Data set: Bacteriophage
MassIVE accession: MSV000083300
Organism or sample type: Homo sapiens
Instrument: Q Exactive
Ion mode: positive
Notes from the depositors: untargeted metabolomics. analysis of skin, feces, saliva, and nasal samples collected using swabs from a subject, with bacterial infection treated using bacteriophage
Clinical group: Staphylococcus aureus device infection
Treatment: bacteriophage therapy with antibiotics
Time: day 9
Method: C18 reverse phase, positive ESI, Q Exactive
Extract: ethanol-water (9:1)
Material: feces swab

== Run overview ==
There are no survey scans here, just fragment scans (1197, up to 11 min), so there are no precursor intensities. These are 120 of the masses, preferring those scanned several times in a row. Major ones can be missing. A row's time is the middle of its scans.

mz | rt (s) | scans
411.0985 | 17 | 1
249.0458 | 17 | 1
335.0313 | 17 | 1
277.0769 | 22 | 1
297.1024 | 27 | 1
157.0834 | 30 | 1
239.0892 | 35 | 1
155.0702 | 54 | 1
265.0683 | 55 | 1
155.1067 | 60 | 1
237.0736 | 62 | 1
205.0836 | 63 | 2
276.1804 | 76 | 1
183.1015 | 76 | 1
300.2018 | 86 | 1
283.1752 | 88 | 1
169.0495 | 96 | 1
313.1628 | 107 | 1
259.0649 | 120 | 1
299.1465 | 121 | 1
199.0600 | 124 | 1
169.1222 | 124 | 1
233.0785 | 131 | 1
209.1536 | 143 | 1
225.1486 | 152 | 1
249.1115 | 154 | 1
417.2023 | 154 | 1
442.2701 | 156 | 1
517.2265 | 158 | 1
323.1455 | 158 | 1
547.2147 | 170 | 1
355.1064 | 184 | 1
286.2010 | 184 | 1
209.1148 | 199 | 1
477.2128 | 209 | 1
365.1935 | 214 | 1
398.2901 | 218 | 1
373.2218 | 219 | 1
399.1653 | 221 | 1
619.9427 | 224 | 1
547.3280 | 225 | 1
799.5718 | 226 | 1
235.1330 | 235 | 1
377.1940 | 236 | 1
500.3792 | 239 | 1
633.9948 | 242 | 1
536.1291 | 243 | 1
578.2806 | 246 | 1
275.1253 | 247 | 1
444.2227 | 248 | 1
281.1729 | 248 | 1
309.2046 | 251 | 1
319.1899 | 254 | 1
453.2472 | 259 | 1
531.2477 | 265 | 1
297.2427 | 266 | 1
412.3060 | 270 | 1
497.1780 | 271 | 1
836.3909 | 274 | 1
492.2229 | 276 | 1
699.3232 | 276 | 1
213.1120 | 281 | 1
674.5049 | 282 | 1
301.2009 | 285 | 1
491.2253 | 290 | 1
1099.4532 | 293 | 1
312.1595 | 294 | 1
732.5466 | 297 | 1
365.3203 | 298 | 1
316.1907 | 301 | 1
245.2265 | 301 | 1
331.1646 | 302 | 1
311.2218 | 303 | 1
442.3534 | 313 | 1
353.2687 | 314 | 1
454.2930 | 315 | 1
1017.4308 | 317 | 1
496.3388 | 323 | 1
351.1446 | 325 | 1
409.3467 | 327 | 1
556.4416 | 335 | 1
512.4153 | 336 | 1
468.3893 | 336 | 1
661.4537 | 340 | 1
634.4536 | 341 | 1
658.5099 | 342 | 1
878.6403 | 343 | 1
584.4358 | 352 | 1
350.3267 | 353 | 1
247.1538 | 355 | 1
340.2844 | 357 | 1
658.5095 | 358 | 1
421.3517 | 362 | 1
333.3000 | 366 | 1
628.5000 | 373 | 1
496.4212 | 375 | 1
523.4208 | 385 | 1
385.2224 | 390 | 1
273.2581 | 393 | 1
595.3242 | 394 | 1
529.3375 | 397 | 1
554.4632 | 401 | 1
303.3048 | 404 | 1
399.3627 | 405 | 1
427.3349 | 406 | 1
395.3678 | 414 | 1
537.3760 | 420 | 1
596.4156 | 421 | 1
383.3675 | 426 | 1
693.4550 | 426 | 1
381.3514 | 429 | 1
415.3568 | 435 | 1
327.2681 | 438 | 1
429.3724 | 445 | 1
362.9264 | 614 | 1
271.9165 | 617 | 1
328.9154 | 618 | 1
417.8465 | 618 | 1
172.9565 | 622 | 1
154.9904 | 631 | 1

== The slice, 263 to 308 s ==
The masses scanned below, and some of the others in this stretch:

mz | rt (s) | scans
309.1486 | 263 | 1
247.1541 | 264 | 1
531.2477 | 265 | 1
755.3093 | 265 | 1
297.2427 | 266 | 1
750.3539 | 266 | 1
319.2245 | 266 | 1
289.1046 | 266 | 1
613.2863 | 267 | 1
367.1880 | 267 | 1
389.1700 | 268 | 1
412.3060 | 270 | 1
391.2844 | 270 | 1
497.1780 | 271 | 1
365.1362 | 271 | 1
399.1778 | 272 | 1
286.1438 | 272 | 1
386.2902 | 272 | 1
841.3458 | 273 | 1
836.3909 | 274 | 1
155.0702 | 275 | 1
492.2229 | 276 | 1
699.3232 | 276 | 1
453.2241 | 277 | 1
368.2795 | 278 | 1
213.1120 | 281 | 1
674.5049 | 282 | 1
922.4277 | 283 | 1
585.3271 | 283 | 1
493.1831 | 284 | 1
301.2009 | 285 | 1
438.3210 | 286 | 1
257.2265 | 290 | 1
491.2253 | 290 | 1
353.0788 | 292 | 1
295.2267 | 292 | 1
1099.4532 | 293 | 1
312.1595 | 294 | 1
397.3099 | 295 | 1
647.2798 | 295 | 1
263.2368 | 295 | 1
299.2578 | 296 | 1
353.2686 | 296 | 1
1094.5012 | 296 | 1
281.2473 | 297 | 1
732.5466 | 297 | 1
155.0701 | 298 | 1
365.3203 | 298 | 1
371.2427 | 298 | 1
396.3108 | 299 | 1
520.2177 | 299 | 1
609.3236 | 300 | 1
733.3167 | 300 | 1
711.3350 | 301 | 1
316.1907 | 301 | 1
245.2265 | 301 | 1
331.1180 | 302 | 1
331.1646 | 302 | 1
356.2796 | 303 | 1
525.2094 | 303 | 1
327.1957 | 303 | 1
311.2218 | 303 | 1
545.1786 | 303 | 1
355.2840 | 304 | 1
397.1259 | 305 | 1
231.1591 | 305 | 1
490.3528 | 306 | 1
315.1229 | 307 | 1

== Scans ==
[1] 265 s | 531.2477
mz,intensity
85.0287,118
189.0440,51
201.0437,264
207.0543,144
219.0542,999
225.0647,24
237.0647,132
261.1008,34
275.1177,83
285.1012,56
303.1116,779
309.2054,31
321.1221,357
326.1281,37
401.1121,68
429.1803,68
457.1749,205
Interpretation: Small ions: 85.0287 C4H5O2+. Ranked ion formulas (unconfirmed): C27H41NaO7P+, score 0.11.

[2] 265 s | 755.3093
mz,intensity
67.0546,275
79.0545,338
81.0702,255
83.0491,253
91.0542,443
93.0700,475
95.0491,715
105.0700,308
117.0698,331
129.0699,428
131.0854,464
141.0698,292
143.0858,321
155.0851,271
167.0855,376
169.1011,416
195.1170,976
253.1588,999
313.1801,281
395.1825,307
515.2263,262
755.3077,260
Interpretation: Ion formula probably C34H52NaO17+. This ion alone may not settle the call.
Fragment ions:
- 755.3077 = precursor
- 515.2263 = C26H36NaO9+
- 395.1825 = C22H28NaO5+
- 313.1801 = C20H25O3+
- 253.1588 = C18H21O+
- 195.1170 = C15H15+
- 169.1011 = C13H13+
- 167.0855 = C13H11+
- 155.0851 = C12H11+
- 143.0858 = C11H11+
- 141.0698 = C11H9+
- 131.0854 = C10H11+
- 129.0699 = C10H9+
- 117.0698 = C9H9+
- 105.0700 = C8H9+
- 95.0491 = C6H7O+
- 93.0700 = C7H9+
- 91.0542 = C7H7+
- 83.0491 = C5H7O+
- 81.0702 = C6H9+
- 79.0545 = C6H7+
- 67.0546 = C5H7+

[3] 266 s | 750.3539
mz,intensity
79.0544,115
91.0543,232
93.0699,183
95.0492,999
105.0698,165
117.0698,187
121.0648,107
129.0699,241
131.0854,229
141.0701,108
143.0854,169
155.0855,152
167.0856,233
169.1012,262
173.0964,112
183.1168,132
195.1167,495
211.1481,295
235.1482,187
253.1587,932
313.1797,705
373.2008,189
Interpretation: Ion C34H56NO17+, likely [M+NH4]+ of C34H52O17; structure open.
Fragment ions:
- 373.2008 = C22H29O5+
- 313.1797 = C20H25O3+
- 253.1587 = C18H21O+
- 235.1482 = C18H19+
- 211.1481 = C16H19+
- 195.1167 = C15H15+
- 183.1168 = C14H15+
- 173.0964 = C12H13O+
- 169.1012 = C13H13+
- 167.0856 = C13H11+
- 155.0855 = C12H11+
- 143.0854 = C11H11+
- 141.0701 = C11H9+
- 131.0854 = C10H11+
- 129.0699 = C10H9+
- 121.0648 = C8H9O+
- 117.0698 = C9H9+
- 105.0698 = C8H9+
- 95.0492 = C6H7O+
- 93.0699 = C7H9+
- 91.0543 = C7H7+
- 79.0544 = C6H7+

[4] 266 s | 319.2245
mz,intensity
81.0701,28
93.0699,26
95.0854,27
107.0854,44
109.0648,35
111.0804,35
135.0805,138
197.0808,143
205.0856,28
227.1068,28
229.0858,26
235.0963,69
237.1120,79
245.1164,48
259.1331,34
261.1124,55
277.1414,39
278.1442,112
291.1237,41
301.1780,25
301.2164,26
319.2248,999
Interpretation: Composition C18H32NaO3+; not identified further. This ion alone may not settle the call.

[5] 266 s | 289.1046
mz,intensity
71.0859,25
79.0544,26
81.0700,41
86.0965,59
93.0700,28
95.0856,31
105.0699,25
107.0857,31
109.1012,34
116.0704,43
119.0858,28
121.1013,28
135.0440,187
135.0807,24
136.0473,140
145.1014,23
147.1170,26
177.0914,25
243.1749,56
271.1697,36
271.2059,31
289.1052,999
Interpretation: Small ions: 147.1170 C11H15+, 145.1014 C11H13+, 135.0807 C9H11O+, 121.1013 C9H13+, 119.0858 C9H11+, 116.0704 C5H10NO2+, 109.1012 C8H13+, 107.0857 C8H11+, 105.0699 C8H9+, 95.0856 C7H11+, 93.0700 C7H9+, 86.0965 C5H12N+, 81.0700 C6H9+, 79.0544 C6H7+, 71.0859 C5H11+.

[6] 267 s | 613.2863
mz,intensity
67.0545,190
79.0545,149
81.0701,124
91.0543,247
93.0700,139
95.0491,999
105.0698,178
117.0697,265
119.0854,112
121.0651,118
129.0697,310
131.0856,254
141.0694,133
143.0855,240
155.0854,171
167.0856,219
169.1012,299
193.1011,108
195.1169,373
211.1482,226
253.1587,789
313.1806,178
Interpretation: Ranked ion formulas (unconfirmed): C30H45O13+, score 0.69. The first would be C30H44O13 as [M+H]+. Assuming C30H45O13+: fragments: 313.1806 C20H25O3+, 253.1587 C18H21O+, 211.1482 C16H19+, 195.1169 C15H15+, 193.1011 C15H13+, 169.1012 C13H13+, 167.0856 C13H11+, 155.0854 C12H11+, 143.0855 C11H11+, 141.0694 C11H9+, 131.0856 C10H11+, 129.0697 C10H9+, 121.0651 C8H9O+, 119.0854 C9H11+, 117.0697 C9H9+, 105.0698 C8H9+, 95.0491 C6H7O+, 93.0700 C7H9+, 91.0543 C7H7+, 81.0701 C6H9+, 79.0545 C6H7+, 67.0545 C5H7+.

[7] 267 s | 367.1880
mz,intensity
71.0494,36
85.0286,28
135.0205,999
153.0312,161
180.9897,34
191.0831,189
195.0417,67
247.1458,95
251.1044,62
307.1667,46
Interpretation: Ion C16H32O7P+, likely [M+H]+ of C16H31O7P; structure open. This ion alone may not settle the call.
Fragment ions:
- 307.1667 = C14H28O5P+ (loss of C2H4O2)
- 251.1044 = C10H20O5P+ (loss of C6H12O2)
- 247.1458 = C12H24O3P+ (loss of C4H8O4)
- 195.0417 = C6H12O5P+ (loss of C10H20O2)
- 191.0831 = C8H16O3P+ (loss of C8H16O4)
- 153.0312 = C4H10O4P+
- 135.0205 = C4H8O3P+

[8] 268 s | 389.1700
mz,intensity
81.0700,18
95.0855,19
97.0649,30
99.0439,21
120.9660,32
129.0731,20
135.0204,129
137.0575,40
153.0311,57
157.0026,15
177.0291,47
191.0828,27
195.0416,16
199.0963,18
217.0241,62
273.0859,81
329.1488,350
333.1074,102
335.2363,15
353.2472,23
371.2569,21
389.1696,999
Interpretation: Elutes with scan 7, and together they fit one molecule, C16H31O7P, as [M+H]+ there and [M+Na]+ here. The ion is then C16H31NaO7P+.
Fragment ions:
- 389.1696 = precursor
- 333.1074 = C12H23NaO7P+ (loss of C4H8)
- 329.1488 = C14H27NaO5P+ (loss of C2H4O2)
- 273.0859 = C10H19NaO5P+ (loss of C6H12O2)
- 217.0241 = C6H11NaO5P+ (loss of C10H20O2)
- 199.0963 = C10H15O4+
- 177.0291 = C4H11NaO4P+
- 157.0026 = C4H7NaO3P+
- 137.0575 = C6H10NaO2+
- 99.0439 = C5H7O2+
- 97.0649 = C6H9O+
- 95.0855 = C7H11+
- 81.0700 = C6H9+

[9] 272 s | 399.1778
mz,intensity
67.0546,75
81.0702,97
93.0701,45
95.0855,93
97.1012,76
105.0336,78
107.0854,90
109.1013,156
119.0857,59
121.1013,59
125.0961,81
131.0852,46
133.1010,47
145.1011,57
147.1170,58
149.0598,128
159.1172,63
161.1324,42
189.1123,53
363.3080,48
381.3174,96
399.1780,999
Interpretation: Ranked ion formulas (unconfirmed): C16H32O9P+, score 0.68; C21H28NaO6+, score 0.10. The first would be C16H31O9P as [M+H]+. Assuming C16H32O9P+: peaks explained: 189.1123 C9H17O4+, 161.1324 C12H17+, 159.1172 C12H15+, 149.0598 C9H9O2+, 147.1170 C11H15+, 145.1011 C11H13+, 133.1010 C10H13+, 131.0852 C10H11+, 125.0961 C8H13O+, 121.1013 C9H13+, 119.0857 C9H11+, 109.1013 C8H13+, 107.0854 C8H11+, 105.0336 C7H5O+, 97.1012 C7H13+, 95.0855 C7H11+, 93.0701 C7H9+, 81.0702 C6H9+, 67.0546 C5H7+.

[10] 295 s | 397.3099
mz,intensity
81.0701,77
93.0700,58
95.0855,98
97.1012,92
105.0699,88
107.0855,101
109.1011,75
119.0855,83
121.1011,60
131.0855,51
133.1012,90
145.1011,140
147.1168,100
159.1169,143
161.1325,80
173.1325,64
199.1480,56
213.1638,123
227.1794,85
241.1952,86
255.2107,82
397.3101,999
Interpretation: Composition C27H41O2+; not identified further.
Fragment ions:
- 397.3101 = precursor
- 255.2107 = C19H27+ (loss of C8H14O2)
- 241.1952 = C18H25+ (loss of C9H16O2)
- 227.1794 = C17H23+ (loss of C10H18O2)
- 213.1638 = C16H21+ (loss of C11H20O2)
- 199.1480 = C15H19+ (loss of C12H22O2)
- 173.1325 = C13H17+
- 161.1325 = C12H17+
- 159.1169 = C12H15+
- 147.1168 = C11H15+
- 145.1011 = C11H13+
- 133.1012 = C10H13+
- 131.0855 = C10H11+
- 121.1011 = C9H13+
- 119.0855 = C9H11+
- 109.1011 = C8H13+
- 107.0855 = C8H11+
- 105.0699 = C8H9+
- 97.1012 = C7H13+
- 95.0855 = C7H11+
- 93.0700 = C7H9+
- 81.0701 = C6H9+

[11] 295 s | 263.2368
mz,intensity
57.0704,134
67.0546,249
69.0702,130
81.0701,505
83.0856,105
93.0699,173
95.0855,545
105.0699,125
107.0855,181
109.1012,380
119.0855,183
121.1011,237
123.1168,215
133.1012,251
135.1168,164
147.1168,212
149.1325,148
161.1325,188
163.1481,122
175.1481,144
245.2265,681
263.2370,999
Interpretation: Composition C18H31O+; not identified further.
Fragment ions:
- 263.2370 = precursor
- 245.2265 = C18H29+ (loss of H2O)
- 175.1481 = C13H19+ (loss of C5H12O)
- 163.1481 = C12H19+ (loss of C6H12O)
- 161.1325 = C12H17+ (loss of C6H14O)
- 149.1325 = C11H17+ (loss of C7H14O)
- 147.1168 = C11H15+ (loss of C7H16O)
- 135.1168 = C10H15+ (loss of C8H16O)
- 133.1012 = C10H13+ (loss of C8H18O)
- 123.1168 = C9H15+ (loss of C9H16O)
- 121.1011 = C9H13+ (loss of C9H18O)
- 119.0855 = C9H11+ (loss of C9H20O)
- 109.1012 = C8H13+ (loss of C10H18O)
- 107.0855 = C8H11+ (loss of C10H20O)
- 105.0699 = C8H9+ (loss of C10H22O)
- 95.0855 = C7H11+ (loss of C11H20O)
- 93.0699 = C7H9+ (loss of C11H22O)
- 83.0856 = C6H11+ (loss of C12H20O)
- 81.0701 = C6H9+ (loss of C12H22O)
- 69.0702 = C5H9+ (loss of C13H22O)
- 67.0546 = C5H7+ (loss of C13H24O)
- 57.0704 = C4H9+

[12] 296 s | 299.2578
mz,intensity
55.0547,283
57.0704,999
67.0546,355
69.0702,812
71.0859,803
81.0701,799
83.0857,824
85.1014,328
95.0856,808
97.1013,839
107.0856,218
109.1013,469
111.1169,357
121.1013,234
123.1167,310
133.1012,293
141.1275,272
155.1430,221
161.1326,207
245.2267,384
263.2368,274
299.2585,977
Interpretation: Composition C18H35O3+; not identified further.
Fragment ions:
- 299.2585 = precursor
- 263.2368 = C18H31O+ (loss of 2 H2O)
- 245.2267 = C18H29+ (loss of 3 H2O)
- 161.1326 = C12H17+
- 155.1430 = C10H19O+ (loss of C8H16O2)
- 141.1275 = C9H17O+ (loss of C9H18O2)
- 133.1012 = C10H13+
- 123.1167 = C9H15+ (loss of C9H20O3)
- 121.1013 = C9H13+
- 111.1169 = C8H15+ (loss of C10H20O3)
- 109.1013 = C8H13+ (loss of C10H22O3)
- 107.0856 = C8H11+
- 97.1013 = C7H13+
- 95.0856 = C7H11+
- 85.1014 = C6H13+
- 83.0857 = C6H11+
- 81.0701 = C6H9+
- 71.0859 = C5H11+
- 69.0702 = C5H9+
- 67.0546 = C5H7+
- 57.0704 = C4H9+
- 55.0547 = C4H7+

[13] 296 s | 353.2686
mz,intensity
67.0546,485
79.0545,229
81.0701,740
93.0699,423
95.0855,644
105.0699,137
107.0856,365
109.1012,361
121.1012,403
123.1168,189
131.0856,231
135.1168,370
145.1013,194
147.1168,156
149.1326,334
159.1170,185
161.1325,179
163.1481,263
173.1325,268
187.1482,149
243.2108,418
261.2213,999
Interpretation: [M+H]+ of MG 18:3, C21H36O4.
Fragment ions:
- 261.2213 = C18H29O+ (loss of C3H8O3)
- 243.2108 = C18H27+
- 187.1482 = C14H19+
- 173.1325 = C13H17+
- 163.1481 = C12H19+ (loss of C9H18O4)
- 161.1325 = C12H17+ (loss of C9H20O4)
- 159.1170 = C12H15+
- 149.1326 = C11H17+
- 147.1168 = C11H15+
- 145.1013 = C11H13+
- 135.1168 = C10H15+
- 131.0856 = C10H11+
- 123.1168 = C9H15+
- 121.1012 = C9H13+
- 109.1012 = C8H13+
- 107.0856 = C8H11+
- 105.0699 = C8H9+
- 95.0855 = C7H11+
- 93.0699 = C7H9+
- 81.0701 = C6H9+
- 79.0545 = C6H7+
- 67.0546 = C5H7+

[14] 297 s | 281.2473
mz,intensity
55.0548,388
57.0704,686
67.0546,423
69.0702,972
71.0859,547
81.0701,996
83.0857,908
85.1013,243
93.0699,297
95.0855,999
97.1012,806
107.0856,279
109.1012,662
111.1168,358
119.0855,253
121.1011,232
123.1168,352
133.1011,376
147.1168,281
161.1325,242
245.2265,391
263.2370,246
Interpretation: Composition C18H33O2+; not identified further.
Fragment ions:
- 263.2370 = C18H31O+ (loss of H2O)
- 245.2265 = C18H29+ (loss of 2 H2O)
- 147.1168 = C11H15+
- 133.1011 = C10H13+
- 123.1168 = C9H15+ (loss of C9H18O2)
- 121.1011 = C9H13+ (loss of C9H20O2)
- 119.0855 = C9H11+
- 111.1168 = C8H15+ (loss of C10H18O2)
- 109.1012 = C8H13+ (loss of C10H20O2)
- 107.0856 = C8H11+ (loss of C10H22O2)
- 97.1012 = C7H13+ (loss of C11H20O2)
- 95.0855 = C7H11+ (loss of C11H22O2)
- 93.0699 = C7H9+ (loss of C11H24O2)
- 85.1013 = C6H13+ (loss of C12H20O2)
- 83.0857 = C6H11+ (loss of C12H22O2)
- 81.0701 = C6H9+
- 71.0859 = C5H11+
- 69.0702 = C5H9+
- 67.0546 = C5H7+
- 57.0704 = C4H9+
- 55.0548 = C4H7+

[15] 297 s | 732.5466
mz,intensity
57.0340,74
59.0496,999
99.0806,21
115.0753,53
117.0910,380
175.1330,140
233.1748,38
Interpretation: Best structure, with high confidence: PPG (12), CC(O)COC(C)COC(C)COC(C)COC(C)COC(C)COC(C)COC(C)COC(C)COC(C)COC(C)COC(C)CO (C36H74O13, [M+NH4]+).
Fragment ions:
- 175.1330 = C9H19O3+
- 117.0910 = C6H13O2+
- 115.0753 = C6H11O2+
- 59.0496 = C3H7O+
- 57.0340 = C3H5O+
Chance of each structure for C36H74O13 [M+NH4]+:
- 95% PPG (12), CC(O)COC(C)COC(C)COC(C)COC(C)COC(C)COC(C)COC(C)COC(C)COC(C)COC(C)COC(C)CO
- 5% not listed

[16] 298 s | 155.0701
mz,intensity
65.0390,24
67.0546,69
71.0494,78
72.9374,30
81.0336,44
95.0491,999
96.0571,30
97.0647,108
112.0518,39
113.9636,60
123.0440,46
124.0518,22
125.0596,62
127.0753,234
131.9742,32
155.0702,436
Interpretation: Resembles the [M+H]+ spectrum of 3,4-Dimethoxy-5-hydroxybenzaldehyde (COc1cc(C=O)cc(O)c1OC, m/z 183.0652); the precursor differs by -CO. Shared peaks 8, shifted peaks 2. That gives C8H10O3 ([M+H]+). The scaffold is a hypothesis.
Fragment ions:
- 155.0702 = precursor
- 127.0753 = C7H11O2+ (loss of CO)
- 123.0440 = C7H7O2+ (loss of CH4O)
- 95.0491 = C6H7O+ (loss of C2H4O2)
- 67.0546 = C5H7+ (loss of C3H4O3)
- 65.0390 = C5H5+ (loss of C3H6O3)

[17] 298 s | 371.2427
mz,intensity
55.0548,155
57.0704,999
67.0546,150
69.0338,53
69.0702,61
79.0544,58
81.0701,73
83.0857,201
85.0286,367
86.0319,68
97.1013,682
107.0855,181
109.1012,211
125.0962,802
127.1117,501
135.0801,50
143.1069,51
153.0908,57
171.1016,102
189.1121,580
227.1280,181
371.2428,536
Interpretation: Ion formula probably C20H35O6+.
Fragment ions:
- 371.2428 = precursor
- 227.1280 = C12H19O4+ (loss of C8H16O2)
- 189.1121 = C9H17O4+ (loss of C11H18O2)
- 171.1016 = C9H15O3+
- 153.0908 = C9H13O2+
- 143.1069 = C8H15O2+
- 135.0801 = C9H11O+
- 127.1117 = C8H15O+
- 125.0962 = C8H13O+
- 109.1012 = C8H13+
- 107.0855 = C8H11+
- 97.1013 = C7H13+
- 85.0286 = C4H5O2+
- 83.0857 = C6H11+
- 81.0701 = C6H9+
- 79.0544 = C6H7+
- 69.0702 = C5H9+
- 69.0338 = C4H5O+
- 67.0546 = C5H7+
- 57.0704 = C4H9+
- 55.0548 = C4H7+

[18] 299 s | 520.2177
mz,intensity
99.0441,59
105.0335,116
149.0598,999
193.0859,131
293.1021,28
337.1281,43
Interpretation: Ion C26H34NO10+, likely [M+NH4]+ of C26H30O10; structure open.
Fragment ions:
- 337.1281 = C17H21O7+ (loss of C9H13NO3)
- 193.0859 = C11H13O3+
- 149.0598 = C9H9O2+
- 105.0335 = C7H5O+
- 99.0441 = C5H7O2+
Chance of each structure for C26H30O10 [M+NH4]+:
- 23% O=C(CCC(=O)OCCOCCOC(=O)c1ccccc1)OCCOCCOC(=O)c1ccccc1 (in silico)
- 77% not listed

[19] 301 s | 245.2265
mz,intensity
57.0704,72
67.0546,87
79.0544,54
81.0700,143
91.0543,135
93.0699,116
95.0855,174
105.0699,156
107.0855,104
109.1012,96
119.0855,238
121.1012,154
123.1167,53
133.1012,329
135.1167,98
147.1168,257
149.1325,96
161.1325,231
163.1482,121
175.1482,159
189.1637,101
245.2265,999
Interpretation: Composition C18H29+; not identified further.
Fragment ions:
- 245.2265 = precursor
- 189.1637 = C14H21+ (loss of C4H8)
- 175.1482 = C13H19+ (loss of C5H10)
- 163.1482 = C12H19+ (loss of C6H10)
- 161.1325 = C12H17+ (loss of C6H12)
- 149.1325 = C11H17+ (loss of C7H12)
- 147.1168 = C11H15+ (loss of C7H14)
- 135.1167 = C10H15+ (loss of C8H14)
- 133.1012 = C10H13+ (loss of C8H16)
- 123.1167 = C9H15+ (loss of C9H14)
- 121.1012 = C9H13+ (loss of C9H16)
- 119.0855 = C9H11+ (loss of C9H18)
- 109.1012 = C8H13+ (loss of C10H16)
- 107.0855 = C8H11+ (loss of C10H18)
- 105.0699 = C8H9+ (loss of C10H20)
- 95.0855 = C7H11+ (loss of C11H18)
- 93.0699 = C7H9+ (loss of C11H20)
- 91.0543 = C7H7+ (loss of C11H22)
- 81.0700 = C6H9+ (loss of C12H20)
- 79.0544 = C6H7+ (loss of C12H22)
- 67.0546 = C5H7+ (loss of C13H22)
- 57.0704 = C4H9+ (loss of C14H20)

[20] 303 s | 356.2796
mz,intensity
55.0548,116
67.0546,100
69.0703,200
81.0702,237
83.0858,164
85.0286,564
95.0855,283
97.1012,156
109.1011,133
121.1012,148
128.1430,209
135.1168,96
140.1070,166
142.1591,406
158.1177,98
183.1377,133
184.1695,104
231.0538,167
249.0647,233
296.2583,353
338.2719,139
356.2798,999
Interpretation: Level 3: CAR 13:1 | C20H37NO4 | [M+H]+.
Fragment ions:
- 356.2798 = precursor
- 296.2583 = C18H34NO2+ (loss of C2H4O2)
- 184.1695 = C11H22NO+ (loss of C9H16O3)
- 183.1377 = C11H19O2+ (loss of C9H19NO2)
- 158.1177 = C8H16NO2+ (loss of C12H22O2)
- 142.1591 = C9H20N+
- 140.1070 = C8H14NO+
- 135.1168 = C10H15+
- 128.1430 = C8H18N+
- 121.1012 = C9H13+
- 109.1011 = C8H13+
- 97.1012 = C7H13+
- 95.0855 = C7H11+
- 85.0286 = C4H5O2+
- 83.0858 = C6H11+
- 81.0702 = C6H9+
- 69.0703 = C5H9+
- 67.0546 = C5H7+
- 55.0548 = C4H7+

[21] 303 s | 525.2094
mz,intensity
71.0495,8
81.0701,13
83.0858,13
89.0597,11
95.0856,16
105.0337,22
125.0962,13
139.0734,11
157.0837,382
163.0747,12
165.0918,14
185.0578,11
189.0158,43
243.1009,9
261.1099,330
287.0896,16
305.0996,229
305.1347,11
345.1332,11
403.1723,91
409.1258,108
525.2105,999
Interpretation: Ion C27H34NaO9+, likely [M+Na]+ of C27H34O9; structure open.
Fragment ions:
- 525.2105 = precursor
- 409.1258 = C21H22NaO7+ (loss of C6H12O2)
- 403.1723 = C20H28NaO7+ (loss of C7H6O2)
- 305.0996 = C14H18NaO6+
- 287.0896 = C14H16NaO5+
- 261.1099 = C13H18NaO4+
- 189.0158 = C8H6NaO4+
- 157.0837 = C6H14NaO3+
- 105.0337 = C7H5O+
- 95.0856 = C7H11+

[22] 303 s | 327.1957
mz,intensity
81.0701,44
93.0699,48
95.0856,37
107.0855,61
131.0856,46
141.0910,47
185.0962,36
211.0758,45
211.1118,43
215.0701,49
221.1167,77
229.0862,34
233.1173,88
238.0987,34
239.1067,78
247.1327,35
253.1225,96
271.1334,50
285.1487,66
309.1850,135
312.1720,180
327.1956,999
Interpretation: Composition C21H27O3+; not identified further.
Fragment ions:
- 327.1956 = precursor
- 312.1720 = C20H24O3+•
- 309.1850 = C21H25O2+ (loss of H2O)
- 285.1487 = C18H21O3+ (loss of C3H6)
- 271.1334 = C17H19O3+ (loss of C4H8)
- 253.1225 = C17H17O2+ (loss of C4H10O)
- 247.1327 = C15H19O3+ (loss of C6H8)
- 239.1067 = C16H15O2+ (loss of C5H12O)
- 238.0987 = C16H14O2+•
- 233.1173 = C14H17O3+ (loss of C7H10)
- 229.0862 = C14H13O3+ (loss of C7H14)
- 221.1167 = C13H17O3+ (loss of C8H10)
- 215.0701 = C13H11O3+ (loss of C8H16)
- 211.1118 = C15H15O+ (loss of C6H12O2)
- 211.0758 = C14H11O2+ (loss of C7H16O)
- 185.0962 = C13H13O+ (loss of C8H14O2)
- 141.0910 = C8H13O2+ (loss of C13H14O)
- 131.0856 = C10H11+ (loss of C11H16O3)
- 107.0855 = C8H11+
- 95.0856 = C7H11+
- 93.0699 = C7H9+
- 81.0701 = C6H9+

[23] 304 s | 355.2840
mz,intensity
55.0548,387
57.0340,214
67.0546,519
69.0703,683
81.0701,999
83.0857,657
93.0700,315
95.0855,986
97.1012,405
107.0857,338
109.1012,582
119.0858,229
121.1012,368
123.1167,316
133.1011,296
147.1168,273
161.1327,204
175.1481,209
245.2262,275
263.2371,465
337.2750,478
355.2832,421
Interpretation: Ion C21H39O4+, likely [M+H]+ of C21H38O4; structure open. Class: Fatty Acyls.
Fragment ions:
- 355.2832 = precursor
- 337.2750 = C21H37O3+ (loss of H2O)
- 263.2371 = C18H31O+ (loss of C3H8O3)
- 245.2262 = C18H29+
- 175.1481 = C13H19+
- 161.1327 = C12H17+
- 147.1168 = C11H15+
- 133.1011 = C10H13+
- 123.1167 = C9H15+
- 121.1012 = C9H13+
- 119.0858 = C9H11+
- 109.1012 = C8H13+
- 107.0857 = C8H11+
- 97.1012 = C7H13+
- 95.0855 = C7H11+
- 93.0700 = C7H9+
- 83.0857 = C6H11+
- 81.0701 = C6H9+
- 69.0703 = C5H9+
- 67.0546 = C5H7+
- 57.0340 = C3H5O+
- 55.0548 = C4H7+

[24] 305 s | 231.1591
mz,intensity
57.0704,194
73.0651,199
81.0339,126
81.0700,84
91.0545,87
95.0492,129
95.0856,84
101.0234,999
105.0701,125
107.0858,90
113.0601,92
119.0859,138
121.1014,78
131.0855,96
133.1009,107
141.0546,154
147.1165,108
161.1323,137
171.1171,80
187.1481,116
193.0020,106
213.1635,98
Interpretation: Ion C12H23O4+, likely [M+H]+ of C12H22O4; structure open.
Fragment ions:
- 147.1165 = C11H15+
- 133.1009 = C10H13+
- 131.0855 = C10H11+
- 121.1014 = C9H13+
- 119.0859 = C9H11+
- 113.0601 = C6H9O2+ (loss of C6H14O2)
- 107.0858 = C8H11+
- 105.0701 = C8H9+
- 101.0234 = C4H5O3+ (loss of C8H18O)
- 95.0856 = C7H11+ (loss of C5H12O4)
- 95.0492 = C6H7O+
- 91.0545 = C7H7+
- 81.0700 = C6H9+ (loss of C6H14O4)
- 81.0339 = C5H5O+
- 73.0651 = C4H9O+ (loss of C8H14O3)
- 57.0704 = C4H9+ (loss of C8H14O4)
Chance of each structure for C12H22O4 [M+H]+:
- 41% Dibutyl succinate, CCCCOC(=O)CCC(=O)OCCCC
- 59% not listed

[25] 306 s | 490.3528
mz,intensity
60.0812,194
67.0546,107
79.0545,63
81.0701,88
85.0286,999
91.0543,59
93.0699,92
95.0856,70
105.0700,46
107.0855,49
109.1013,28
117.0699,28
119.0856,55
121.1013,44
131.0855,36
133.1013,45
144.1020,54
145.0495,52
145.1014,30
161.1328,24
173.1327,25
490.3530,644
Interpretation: Composition C29H48NO5+; not identified further.
Fragment ions:
- 490.3530 = precursor
- 145.0495 = C6H9O4+
- 144.1020 = C7H14NO2+
- 133.1013 = C10H13+
- 121.1013 = C9H13+
- 119.0856 = C9H11+
- 107.0855 = C8H11+
- 105.0700 = C8H9+
- 95.0856 = C7H11+
- 93.0699 = C7H9+
- 91.0543 = C7H7+
- 85.0286 = C4H5O2+
- 81.0701 = C6H9+
- 79.0545 = C6H7+
- 67.0546 = C5H7+
- 60.0812 = C3H10N+

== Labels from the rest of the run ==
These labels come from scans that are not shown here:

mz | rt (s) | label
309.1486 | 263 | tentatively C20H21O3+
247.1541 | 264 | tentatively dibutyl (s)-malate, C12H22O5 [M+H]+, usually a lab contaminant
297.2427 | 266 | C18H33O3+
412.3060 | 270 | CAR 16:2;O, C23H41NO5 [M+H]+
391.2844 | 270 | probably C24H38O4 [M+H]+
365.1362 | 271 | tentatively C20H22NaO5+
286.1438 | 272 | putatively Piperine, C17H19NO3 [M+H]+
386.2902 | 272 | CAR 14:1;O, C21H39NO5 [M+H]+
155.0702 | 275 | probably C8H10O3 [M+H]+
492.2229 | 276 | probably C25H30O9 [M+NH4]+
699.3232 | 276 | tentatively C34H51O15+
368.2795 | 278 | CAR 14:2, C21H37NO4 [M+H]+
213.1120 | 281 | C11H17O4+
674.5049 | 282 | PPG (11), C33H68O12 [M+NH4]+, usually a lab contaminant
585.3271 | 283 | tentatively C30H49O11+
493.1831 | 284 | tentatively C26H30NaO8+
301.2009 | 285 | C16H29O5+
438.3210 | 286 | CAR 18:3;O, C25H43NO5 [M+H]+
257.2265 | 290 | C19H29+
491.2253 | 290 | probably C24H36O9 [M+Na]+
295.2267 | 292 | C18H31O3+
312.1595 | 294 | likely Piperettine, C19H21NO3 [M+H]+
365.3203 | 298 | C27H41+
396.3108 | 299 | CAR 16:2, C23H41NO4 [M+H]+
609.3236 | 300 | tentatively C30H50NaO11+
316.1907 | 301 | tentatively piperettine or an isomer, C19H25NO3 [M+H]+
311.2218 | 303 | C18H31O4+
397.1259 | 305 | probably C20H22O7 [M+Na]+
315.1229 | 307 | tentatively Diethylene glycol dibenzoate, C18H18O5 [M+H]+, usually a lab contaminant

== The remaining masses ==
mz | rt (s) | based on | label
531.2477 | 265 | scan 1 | no label
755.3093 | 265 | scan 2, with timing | probably [M+Na]+ of the molecule that gives 750.3539 (C34H52O17)
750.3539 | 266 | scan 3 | probably C34H52O17 [M+NH4]+
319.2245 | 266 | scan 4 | probably C18H32NaO3+
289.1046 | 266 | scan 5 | no label
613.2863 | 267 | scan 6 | no label
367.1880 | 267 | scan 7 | probably C16H31O7P [M+H]+
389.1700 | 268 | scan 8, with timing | probably [M+Na]+ of the molecule that gives 367.1880 (C16H31O7P)
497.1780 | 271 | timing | probably [M+Na]+ of the molecule that gives 492.2229 (C25H30O9)
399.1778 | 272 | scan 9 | no label
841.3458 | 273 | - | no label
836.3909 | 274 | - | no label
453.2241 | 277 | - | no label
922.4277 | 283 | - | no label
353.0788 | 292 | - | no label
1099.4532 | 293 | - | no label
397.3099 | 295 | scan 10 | C27H41O2+
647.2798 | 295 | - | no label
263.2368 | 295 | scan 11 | C18H31O+
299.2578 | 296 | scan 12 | C18H35O3+
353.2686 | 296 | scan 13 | MG 18:3, C21H36O4 [M+H]+
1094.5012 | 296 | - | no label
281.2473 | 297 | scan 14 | C18H33O2+
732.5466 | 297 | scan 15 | PPG (12), C36H74O13 [M+NH4]+, usually a lab contaminant
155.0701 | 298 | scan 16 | probably C8H10O3 [M+H]+
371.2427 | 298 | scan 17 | tentatively C20H35O6+
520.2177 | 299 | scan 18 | probably C26H30O10 [M+NH4]+
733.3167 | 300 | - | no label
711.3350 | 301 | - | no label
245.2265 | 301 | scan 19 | C18H29+
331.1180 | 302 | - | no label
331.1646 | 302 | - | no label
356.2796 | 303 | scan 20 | CAR 13:1, C20H37NO4 [M+H]+
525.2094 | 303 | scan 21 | probably C27H34O9 [M+Na]+
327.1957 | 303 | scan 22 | C21H27O3+
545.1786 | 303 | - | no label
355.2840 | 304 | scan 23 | probably C21H38O4 [M+H]+
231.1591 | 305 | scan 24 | probably C12H22O4 [M+H]+
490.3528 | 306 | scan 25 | C29H48NO5+

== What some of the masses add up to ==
- At 266 s, 2 masses probably come from one molecule, C34H52O17: 750.3539 [M+NH4]+ and 755.3093 [M+Na]+.
- At 267 s, 2 masses probably come from one molecule, C16H31O7P: 367.1880 [M+H]+ and 389.1700 [M+Na]+.
- At 276 s, 2 masses probably come from one molecule, C25H30O9: 492.2229 [M+NH4]+ and 497.1780 [M+Na]+.